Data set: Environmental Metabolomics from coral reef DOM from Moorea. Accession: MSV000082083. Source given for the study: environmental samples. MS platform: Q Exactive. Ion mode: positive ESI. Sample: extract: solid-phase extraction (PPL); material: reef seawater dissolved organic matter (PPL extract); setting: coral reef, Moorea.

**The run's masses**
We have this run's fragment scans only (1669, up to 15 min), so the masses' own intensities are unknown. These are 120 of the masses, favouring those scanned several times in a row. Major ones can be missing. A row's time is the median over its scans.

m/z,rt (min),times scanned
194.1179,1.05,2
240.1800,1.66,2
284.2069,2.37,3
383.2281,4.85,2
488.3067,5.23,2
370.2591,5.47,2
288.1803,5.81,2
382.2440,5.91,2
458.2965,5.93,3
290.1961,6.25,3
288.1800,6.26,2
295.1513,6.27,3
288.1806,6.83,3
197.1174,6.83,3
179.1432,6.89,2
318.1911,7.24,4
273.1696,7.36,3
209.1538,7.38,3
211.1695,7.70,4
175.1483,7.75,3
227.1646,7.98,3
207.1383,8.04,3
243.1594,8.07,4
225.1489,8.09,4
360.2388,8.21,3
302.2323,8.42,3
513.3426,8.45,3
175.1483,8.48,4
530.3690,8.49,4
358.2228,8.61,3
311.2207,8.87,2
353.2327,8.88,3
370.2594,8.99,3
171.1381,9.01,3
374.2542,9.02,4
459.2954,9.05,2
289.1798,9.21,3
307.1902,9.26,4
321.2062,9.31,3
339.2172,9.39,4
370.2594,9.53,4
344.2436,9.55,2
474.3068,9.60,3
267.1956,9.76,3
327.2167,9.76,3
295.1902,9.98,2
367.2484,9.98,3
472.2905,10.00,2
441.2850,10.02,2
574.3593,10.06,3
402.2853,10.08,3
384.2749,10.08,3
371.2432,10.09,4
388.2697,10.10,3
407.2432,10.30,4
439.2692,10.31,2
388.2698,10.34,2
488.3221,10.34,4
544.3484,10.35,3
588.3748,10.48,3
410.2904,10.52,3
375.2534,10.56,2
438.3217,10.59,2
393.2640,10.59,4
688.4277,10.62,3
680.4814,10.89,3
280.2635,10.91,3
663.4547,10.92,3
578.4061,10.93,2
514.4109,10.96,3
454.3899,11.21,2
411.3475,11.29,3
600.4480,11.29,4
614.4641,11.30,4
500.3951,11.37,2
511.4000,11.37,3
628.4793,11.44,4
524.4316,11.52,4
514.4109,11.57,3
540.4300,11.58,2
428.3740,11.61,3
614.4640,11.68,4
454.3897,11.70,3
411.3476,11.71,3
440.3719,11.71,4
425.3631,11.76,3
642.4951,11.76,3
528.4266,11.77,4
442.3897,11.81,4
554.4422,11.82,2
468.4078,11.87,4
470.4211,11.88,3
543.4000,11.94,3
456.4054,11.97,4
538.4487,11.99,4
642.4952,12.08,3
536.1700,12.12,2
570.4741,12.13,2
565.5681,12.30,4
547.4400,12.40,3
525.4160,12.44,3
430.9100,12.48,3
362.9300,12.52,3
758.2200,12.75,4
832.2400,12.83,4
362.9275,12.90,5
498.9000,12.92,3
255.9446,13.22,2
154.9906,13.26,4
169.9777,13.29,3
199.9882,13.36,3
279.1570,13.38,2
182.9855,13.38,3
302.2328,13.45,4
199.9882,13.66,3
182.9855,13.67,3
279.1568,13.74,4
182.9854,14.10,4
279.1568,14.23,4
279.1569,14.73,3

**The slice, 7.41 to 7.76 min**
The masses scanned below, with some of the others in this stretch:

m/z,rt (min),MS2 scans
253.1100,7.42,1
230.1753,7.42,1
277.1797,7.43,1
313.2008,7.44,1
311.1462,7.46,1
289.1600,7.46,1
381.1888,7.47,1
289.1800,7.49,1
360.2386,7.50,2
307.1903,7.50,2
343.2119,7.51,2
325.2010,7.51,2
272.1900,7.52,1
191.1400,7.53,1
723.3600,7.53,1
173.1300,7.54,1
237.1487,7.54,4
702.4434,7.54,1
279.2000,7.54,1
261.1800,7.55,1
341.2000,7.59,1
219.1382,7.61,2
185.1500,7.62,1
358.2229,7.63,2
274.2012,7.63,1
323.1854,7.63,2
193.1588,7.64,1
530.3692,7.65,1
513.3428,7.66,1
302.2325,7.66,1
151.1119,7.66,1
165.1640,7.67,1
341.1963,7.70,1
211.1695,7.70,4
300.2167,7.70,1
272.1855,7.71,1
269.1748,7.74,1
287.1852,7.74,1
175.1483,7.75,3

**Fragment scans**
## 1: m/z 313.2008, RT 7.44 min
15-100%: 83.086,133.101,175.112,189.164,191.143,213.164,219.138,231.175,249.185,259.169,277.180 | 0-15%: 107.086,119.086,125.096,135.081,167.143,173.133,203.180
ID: Ion formula probably C17H29O5+.
Assigned peaks: m/z 83.086 C6H11+ | m/z 107.086 C8H11+ | m/z 119.086 C9H11+ | m/z 125.096 C8H13O+ | m/z 133.101 C10H13+ | m/z 135.081 C9H11O+ | m/z 167.143 C11H19O+ | m/z 189.164 C14H21+ | m/z 191.143 C13H19O+ | m/z 203.180 C15H23+ | m/z 213.164 C16H21+ | m/z 219.138 C14H19O2+ | m/z 231.175 C16H23O+ | m/z 249.185 C16H25O2+ | m/z 259.169 C17H23O2+ | m/z 277.180 C17H25O3+

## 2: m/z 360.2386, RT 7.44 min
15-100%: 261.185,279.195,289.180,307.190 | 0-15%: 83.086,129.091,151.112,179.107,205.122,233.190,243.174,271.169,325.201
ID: Composition C18H34NO6+; not identified further.
Assigned peaks: m/z 83.086 C6H11+ | m/z 129.091 C7H13O2+ | m/z 179.107 C11H15O2+ | m/z 243.174 C17H23O+ | m/z 261.185 C17H25O2+ | m/z 271.169 C18H23O2+ | m/z 279.195 C17H27O3+ | m/z 289.180 C18H25O3+ | m/z 307.190 C18H27O4+ | m/z 325.201 C18H29O5+

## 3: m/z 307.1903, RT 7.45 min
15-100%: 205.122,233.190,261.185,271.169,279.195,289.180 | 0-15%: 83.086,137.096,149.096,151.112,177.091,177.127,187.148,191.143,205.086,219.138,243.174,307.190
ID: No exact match. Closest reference: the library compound, CC(C(=O)O)=C1CCC2(C)CCC(=O)C(C)C2C1=O ([M+H]+ 265.1434), shifted by +42.0470 (+C3H6). (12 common, 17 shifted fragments) Likely C18H26O4, observed as [M+H]+. The scaffold is a hypothesis.
Assigned peaks: m/z 137.096 C9H13O+ | m/z 149.096 C10H13O+ | m/z 177.091 C11H13O2+ | m/z 177.127 C12H17O+ | m/z 187.148 C14H19+ | m/z 191.143 C13H19O+ | m/z 205.122 C13H17O2+ | m/z 219.138 C14H19O2+ | m/z 233.190 C16H25O+ | m/z 243.174 C17H23O+ | m/z 261.185 C17H25O2+ | m/z 271.169 C18H23O2+ | m/z 279.195 C17H27O3+ | m/z 289.180 C18H25O3+ | m/z 307.190 C18H27O4+ precursor

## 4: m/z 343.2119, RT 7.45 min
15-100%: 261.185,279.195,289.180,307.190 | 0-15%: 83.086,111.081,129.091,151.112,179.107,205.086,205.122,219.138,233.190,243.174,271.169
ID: Composition C18H31O6+; not identified further.
Assigned peaks: m/z 83.086 C6H11+ | m/z 129.091 C7H13O2+ | m/z 179.107 C11H15O2+ | m/z 233.190 C16H25O+ | m/z 243.174 C17H23O+ | m/z 261.185 C17H25O2+ | m/z 271.169 C18H23O2+ | m/z 279.195 C17H27O3+ | m/z 289.180 C18H25O3+ | m/z 307.190 C18H27O4+

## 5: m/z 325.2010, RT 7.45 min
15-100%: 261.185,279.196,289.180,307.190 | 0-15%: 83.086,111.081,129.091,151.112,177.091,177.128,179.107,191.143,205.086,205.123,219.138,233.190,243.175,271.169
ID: Composition C18H29O5+; not identified further.
Assigned peaks: m/z 83.086 C6H11+ | m/z 111.081 C7H11O+ | m/z 129.091 C7H13O2+ | m/z 177.091 C11H13O2+ | m/z 177.128 C12H17O+ | m/z 179.107 C11H15O2+ | m/z 191.143 C13H19O+ | m/z 205.123 C13H17O2+ | m/z 219.138 C14H19O2+ | m/z 233.190 C16H25O+ | m/z 243.175 C17H23O+ | m/z 261.185 C17H25O2+ | m/z 271.169 C18H23O2+ | m/z 279.196 C17H27O3+ | m/z 289.180 C18H25O3+ | m/z 307.190 C18H27O4+

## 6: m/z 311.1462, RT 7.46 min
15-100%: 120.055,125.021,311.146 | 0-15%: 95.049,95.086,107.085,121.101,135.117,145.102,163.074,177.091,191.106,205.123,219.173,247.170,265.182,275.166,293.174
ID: Ion formula probably C14H24NaO6+.
Assigned peaks: m/z 95.049 C6H7O+ | m/z 95.086 C7H11+ | m/z 107.085 C8H11+ | m/z 125.021 C4H6NaO3+ | m/z 145.102 C11H13+ | m/z 163.074 C8H12NaO2+ | m/z 177.091 C11H13O2+ | m/z 205.123 C13H17O2+ | m/z 311.146 C14H24NaO6+ precursor

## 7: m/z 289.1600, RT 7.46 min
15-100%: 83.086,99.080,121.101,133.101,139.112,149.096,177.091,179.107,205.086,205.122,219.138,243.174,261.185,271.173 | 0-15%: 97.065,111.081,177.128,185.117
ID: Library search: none. No confident formula. Fragments with one fitting formula: 139.112 C9H15O+, 111.081 C7H11O+, 99.080 C6H11O+, 97.065 C6H9O+, 83.086 C6H11+.

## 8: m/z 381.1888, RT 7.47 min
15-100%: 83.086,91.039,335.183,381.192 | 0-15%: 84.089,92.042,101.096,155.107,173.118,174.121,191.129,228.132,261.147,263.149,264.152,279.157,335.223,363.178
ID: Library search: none. Candidate ion formulas, none certain: C18H30NaO7+ 0.79. The first would be C18H30O7 as [M+Na]+. Assuming C18H30NaO7+: assigned product ions: 363.178 C18H28NaO6+, 335.183 C17H28NaO5+, 279.157 C14H24NaO4+, 263.149 C12H23O6+, 261.147 C14H22NaO3+, 173.118 C9H17O3+, 101.096 C6H13O+, 91.039 C3H7O3+, 83.086 C6H11+. Precursor loses H2O to 363.178, CH2O2 to 335.183.

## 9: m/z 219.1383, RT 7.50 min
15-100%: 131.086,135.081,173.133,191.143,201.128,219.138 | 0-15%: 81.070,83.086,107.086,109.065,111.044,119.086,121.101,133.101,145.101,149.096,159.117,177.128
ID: Composition C14H19O2+; not identified further.
Assigned peaks: m/z 81.070 C6H9+ | m/z 83.086 C6H11+ | m/z 107.086 C8H11+ | m/z 109.065 C7H9O+ | m/z 111.044 C6H7O2+ | m/z 119.086 C9H11+ | m/z 131.086 C10H11+ | m/z 133.101 C10H13+ | m/z 135.081 C9H11O+ | m/z 145.101 C11H13+ | m/z 149.096 C10H13O+ | m/z 159.117 C12H15+ | m/z 173.133 C13H17+ | m/z 177.128 C12H17O+ | m/z 191.143 C13H19O+ | m/z 201.128 C14H17O+ | m/z 219.138 C14H19O2+ precursor

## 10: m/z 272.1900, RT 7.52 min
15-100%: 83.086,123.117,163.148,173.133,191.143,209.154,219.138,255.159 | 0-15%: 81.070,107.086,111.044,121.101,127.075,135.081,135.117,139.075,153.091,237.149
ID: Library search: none. No confident formula. Fragments with one fitting formula: 163.148 C12H19+, 107.086 C8H11+, 83.086 C6H11+, 81.070 C6H9+.

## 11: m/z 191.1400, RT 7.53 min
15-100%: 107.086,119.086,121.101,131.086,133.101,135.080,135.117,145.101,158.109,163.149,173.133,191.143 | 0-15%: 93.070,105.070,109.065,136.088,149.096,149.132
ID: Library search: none. No confident formula. Fragments with one fitting formula: 149.132 C11H17+, 145.101 C11H13+, 133.101 C10H13+, 131.086 C10H11+, 119.086 C9H11+.

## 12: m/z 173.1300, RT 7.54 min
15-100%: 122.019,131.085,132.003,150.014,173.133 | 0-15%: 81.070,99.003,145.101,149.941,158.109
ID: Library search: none. No confident formula.

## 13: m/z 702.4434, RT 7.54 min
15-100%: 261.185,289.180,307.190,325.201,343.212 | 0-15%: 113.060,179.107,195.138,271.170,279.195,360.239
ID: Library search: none. Candidate ion formulas, none certain: C36H64NO12+ 0.73. The first would be C36H60O12 as [M+NH4]+. Assuming C36H64NO12+: peaks explained: 343.212 C18H31O6+, 325.201 C18H29O5+, 307.190 C18H27O4+, 289.180 C18H25O3+, 279.195 C17H27O3+, 271.170 C18H23O2+, 261.185 C17H25O2+, 195.138 C12H19O2+, 113.060 C6H9O2+.

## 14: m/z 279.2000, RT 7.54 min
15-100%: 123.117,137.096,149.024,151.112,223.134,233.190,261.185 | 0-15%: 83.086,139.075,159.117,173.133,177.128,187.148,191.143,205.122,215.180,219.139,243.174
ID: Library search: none. No confident formula.

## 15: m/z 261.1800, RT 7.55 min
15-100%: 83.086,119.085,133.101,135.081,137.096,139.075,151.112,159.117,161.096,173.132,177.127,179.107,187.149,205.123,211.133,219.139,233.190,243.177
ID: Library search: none. No confident formula. Fragments with one fitting formula: 83.086 C6H11+.

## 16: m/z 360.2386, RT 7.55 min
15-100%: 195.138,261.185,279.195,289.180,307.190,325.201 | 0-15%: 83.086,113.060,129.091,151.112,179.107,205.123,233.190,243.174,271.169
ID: Composition C18H34NO6+; not identified further.
Assigned peaks: m/z 113.060 C6H9O2+ | m/z 179.107 C11H15O2+ | m/z 195.138 C12H19O2+ | m/z 243.174 C17H23O+ | m/z 261.185 C17H25O2+ | m/z 271.169 C18H23O2+ | m/z 279.195 C17H27O3+ | m/z 289.180 C18H25O3+ | m/z 307.190 C18H27O4+ | m/z 325.201 C18H29O5+

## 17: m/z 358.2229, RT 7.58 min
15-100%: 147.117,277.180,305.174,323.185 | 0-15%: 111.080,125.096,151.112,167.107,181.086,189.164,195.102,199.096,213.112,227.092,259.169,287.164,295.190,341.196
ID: Ion C18H32NO6+, likely [M+NH4]+ of C18H28O6; structure open.
Assigned peaks: m/z 111.080 C7H11O+ | m/z 125.096 C8H13O+ | m/z 147.117 C11H15+ | m/z 167.107 C10H15O2+ | m/z 181.086 C10H13O3+ | m/z 189.164 C14H21+ | m/z 195.102 C11H15O3+ | m/z 199.096 C10H15O4+ | m/z 213.112 C11H17O4+ | m/z 227.092 C11H15O5+ | m/z 259.169 C17H23O2+ | m/z 277.180 C17H25O3+ | m/z 287.164 C18H23O3+ | m/z 295.190 C17H27O4+ | m/z 305.174 C18H25O4+ | m/z 323.185 C18H27O5+ | m/z 341.196 C18H29O6+

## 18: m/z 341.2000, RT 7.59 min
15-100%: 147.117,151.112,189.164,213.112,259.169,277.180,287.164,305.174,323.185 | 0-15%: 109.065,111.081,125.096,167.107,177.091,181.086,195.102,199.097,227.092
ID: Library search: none. No confident formula. Fragments with one fitting formula: 147.117 C11H15+, 125.096 C8H13O+, 111.081 C7H11O+, 109.065 C7H9O+.

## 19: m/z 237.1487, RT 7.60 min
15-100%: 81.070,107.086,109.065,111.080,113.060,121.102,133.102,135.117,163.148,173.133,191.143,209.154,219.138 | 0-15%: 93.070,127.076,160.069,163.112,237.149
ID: Composition C14H21O3+; not identified further.
Assigned peaks: m/z 81.070 C6H9+ | m/z 93.070 C7H9+ | m/z 107.086 C8H11+ | m/z 109.065 C7H9O+ | m/z 111.080 C7H11O+ | m/z 113.060 C6H9O2+ | m/z 127.076 C7H11O2+ | m/z 133.102 C10H13+ | m/z 163.112 C11H15O+ | m/z 163.148 C12H19+ | m/z 173.133 C13H17+ | m/z 191.143 C13H19O+ | m/z 209.154 C13H21O2+ | m/z 219.138 C14H19O2+ | m/z 237.149 C14H21O3+ precursor

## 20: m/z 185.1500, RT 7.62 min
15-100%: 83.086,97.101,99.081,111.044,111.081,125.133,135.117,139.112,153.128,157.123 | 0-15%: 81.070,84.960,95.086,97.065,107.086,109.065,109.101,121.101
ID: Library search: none. No confident formula.

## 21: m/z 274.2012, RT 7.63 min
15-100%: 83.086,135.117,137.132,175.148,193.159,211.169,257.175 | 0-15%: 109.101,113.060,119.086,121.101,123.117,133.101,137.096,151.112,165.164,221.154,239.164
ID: Composition C14H28NO4+; not identified further.
Assigned peaks: m/z 83.086 C6H11+ | m/z 109.101 C8H13+ | m/z 113.060 C6H9O2+ | m/z 119.086 C9H11+ | m/z 133.101 C10H13+ | m/z 137.096 C9H13O+ | m/z 137.132 C10H17+ | m/z 165.164 C12H21+ | m/z 175.148 C13H19+ | m/z 193.159 C13H21O+ | m/z 211.169 C13H23O2+ | m/z 221.154 C14H21O2+ | m/z 257.175 C14H25O4+

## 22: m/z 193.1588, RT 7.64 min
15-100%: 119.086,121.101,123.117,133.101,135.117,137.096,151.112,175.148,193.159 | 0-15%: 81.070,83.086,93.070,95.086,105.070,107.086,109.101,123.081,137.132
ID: Composition C13H21O+; not identified further.
Assigned peaks: m/z 81.070 C6H9+ | m/z 83.086 C6H11+ | m/z 93.070 C7H9+ | m/z 95.086 C7H11+ | m/z 105.070 C8H9+ | m/z 107.086 C8H11+ | m/z 109.101 C8H13+ | m/z 119.086 C9H11+ | m/z 123.081 C8H11O+ | m/z 133.101 C10H13+ | m/z 137.096 C9H13O+ | m/z 137.132 C10H17+ | m/z 175.148 C13H19+ | m/z 193.159 C13H21O+ precursor

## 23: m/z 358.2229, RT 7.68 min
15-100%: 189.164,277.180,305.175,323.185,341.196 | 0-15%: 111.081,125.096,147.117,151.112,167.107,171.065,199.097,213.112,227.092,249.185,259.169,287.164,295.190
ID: Ion C18H32NO6+, likely [M+NH4]+ of C18H28O6; structure open.
Assigned peaks: m/z 111.081 C7H11O+ | m/z 125.096 C8H13O+ | m/z 147.117 C11H15+ | m/z 167.107 C10H15O2+ | m/z 171.065 C8H11O4+ | m/z 189.164 C14H21+ | m/z 199.097 C10H15O4+ | m/z 213.112 C11H17O4+ | m/z 227.092 C11H15O5+ | m/z 249.185 C16H25O2+ | m/z 259.169 C17H23O2+ | m/z 277.180 C17H25O3+ | m/z 287.164 C18H23O3+ | m/z 295.190 C17H27O4+ | m/z 305.175 C18H25O4+ | m/z 323.185 C18H27O5+ | m/z 341.196 C18H29O6+

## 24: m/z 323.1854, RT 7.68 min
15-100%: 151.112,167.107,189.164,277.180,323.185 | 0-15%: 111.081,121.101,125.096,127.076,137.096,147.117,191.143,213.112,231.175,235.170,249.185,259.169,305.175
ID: Appears at about the same time as scan 17, and the two masses fit one molecule, C18H28O6, as [M+NH4]+ there and [M+H-H2O]+ here. That would make the ion C18H27O5+.
Assigned peaks: m/z 111.081 C7H11O+ | m/z 125.096 C8H13O+ | m/z 137.096 C9H13O+ | m/z 147.117 C11H15+ | m/z 167.107 C10H15O2+ | m/z 189.164 C14H21+ | m/z 191.143 C13H19O+ | m/z 213.112 C11H17O4+ | m/z 231.175 C16H23O+ | m/z 235.170 C15H23O2+ | m/z 249.185 C16H25O2+ | m/z 259.169 C17H23O2+ | m/z 277.180 C17H25O3+ | m/z 305.175 C18H25O4+ | m/z 323.185 C18H27O5+ precursor

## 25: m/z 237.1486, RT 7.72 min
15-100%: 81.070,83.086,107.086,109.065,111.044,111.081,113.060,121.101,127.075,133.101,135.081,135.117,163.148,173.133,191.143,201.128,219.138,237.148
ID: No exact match. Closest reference: 2-(6-hydroxy-6-methyloctyl)-2H-furan-5-one, CCC(C)(O)CCCCCC1C=CC(=O)O1 ([M+H-H2O]+ 209.1536), shifted by +27.9949 (+CO). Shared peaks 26, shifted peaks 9. That gives C14H21O3+. Treat the relationship as a lead only.
Assigned peaks: m/z 81.070 C6H9+ | m/z 83.086 C6H11+ | m/z 107.086 C8H11+ | m/z 109.065 C7H9O+ | m/z 111.044 C6H7O2+ | m/z 111.081 C7H11O+ | m/z 113.060 C6H9O2+ | m/z 127.075 C7H11O2+ | m/z 133.101 C10H13+ | m/z 135.081 C9H11O+ | m/z 163.148 C12H19+ | m/z 173.133 C13H17+ | m/z 191.143 C13H19O+ | m/z 201.128 C14H17O+ | m/z 219.138 C14H19O2+ | m/z 237.148 C14H21O3+ precursor

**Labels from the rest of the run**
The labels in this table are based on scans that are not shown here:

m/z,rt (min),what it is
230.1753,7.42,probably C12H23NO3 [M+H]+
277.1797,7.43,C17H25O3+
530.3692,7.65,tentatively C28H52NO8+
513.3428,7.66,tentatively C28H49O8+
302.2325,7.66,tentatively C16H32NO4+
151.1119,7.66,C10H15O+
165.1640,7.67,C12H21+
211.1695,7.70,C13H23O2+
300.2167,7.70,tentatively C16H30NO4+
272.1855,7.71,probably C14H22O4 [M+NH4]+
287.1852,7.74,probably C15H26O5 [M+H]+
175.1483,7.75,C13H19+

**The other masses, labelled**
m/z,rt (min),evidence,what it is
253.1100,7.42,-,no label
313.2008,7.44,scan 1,tentatively C17H29O5+
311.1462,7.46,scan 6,tentatively C14H24NaO6+
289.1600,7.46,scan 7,no label
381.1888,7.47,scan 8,no label
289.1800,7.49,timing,probably [M+H-H2O]+ of the molecule that gives 307.1903 (C18H26O4)
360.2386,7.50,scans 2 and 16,C18H34NO6+
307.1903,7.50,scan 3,probably C18H26O4 [M+H]+
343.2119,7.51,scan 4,C18H31O6+
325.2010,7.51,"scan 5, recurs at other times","C18H29O5+ (perhaps background, or a peak's tail)"
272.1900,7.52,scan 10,no label
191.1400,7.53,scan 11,no label
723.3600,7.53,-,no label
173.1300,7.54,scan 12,no label
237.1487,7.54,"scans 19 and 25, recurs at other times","C14H21O3+ (perhaps background, or a peak's tail)"
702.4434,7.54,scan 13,no label
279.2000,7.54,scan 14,no label
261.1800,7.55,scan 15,no label
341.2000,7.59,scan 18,no label
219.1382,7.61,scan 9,C14H19O2+
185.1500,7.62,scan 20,no label
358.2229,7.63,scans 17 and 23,probably C18H28O6 [M+NH4]+
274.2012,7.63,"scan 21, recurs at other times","C14H28NO4+ (perhaps background, or a peak's tail)"
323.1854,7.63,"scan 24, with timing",probably [M+H-H2O]+ of the molecule that gives 358.2229 (C18H28O6)
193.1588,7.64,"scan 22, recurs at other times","C13H21O+ (perhaps background, or a peak's tail)"
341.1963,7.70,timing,probably [M+H]+ of the molecule that gives 358.2229 (C18H28O6)
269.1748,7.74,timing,probably [M+H-H2O]+ of the molecule that gives 287.1852 (C15H26O5)

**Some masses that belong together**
- At 7.50 min, 2 masses probably come from one molecule, C18H26O4: 307.1903 [M+H]+ and 289.1800 [M+H-H2O]+.
- At 7.63 min, 3 masses probably come from one molecule, C18H28O6: 358.2229 [M+NH4]+, 341.1963 [M+H]+ and 323.1854 [M+H-H2O]+.
- At 7.74 min, 2 masses probably come from one molecule, C15H26O5: 287.1852 [M+H]+ and 269.1748 [M+H-H2O]+.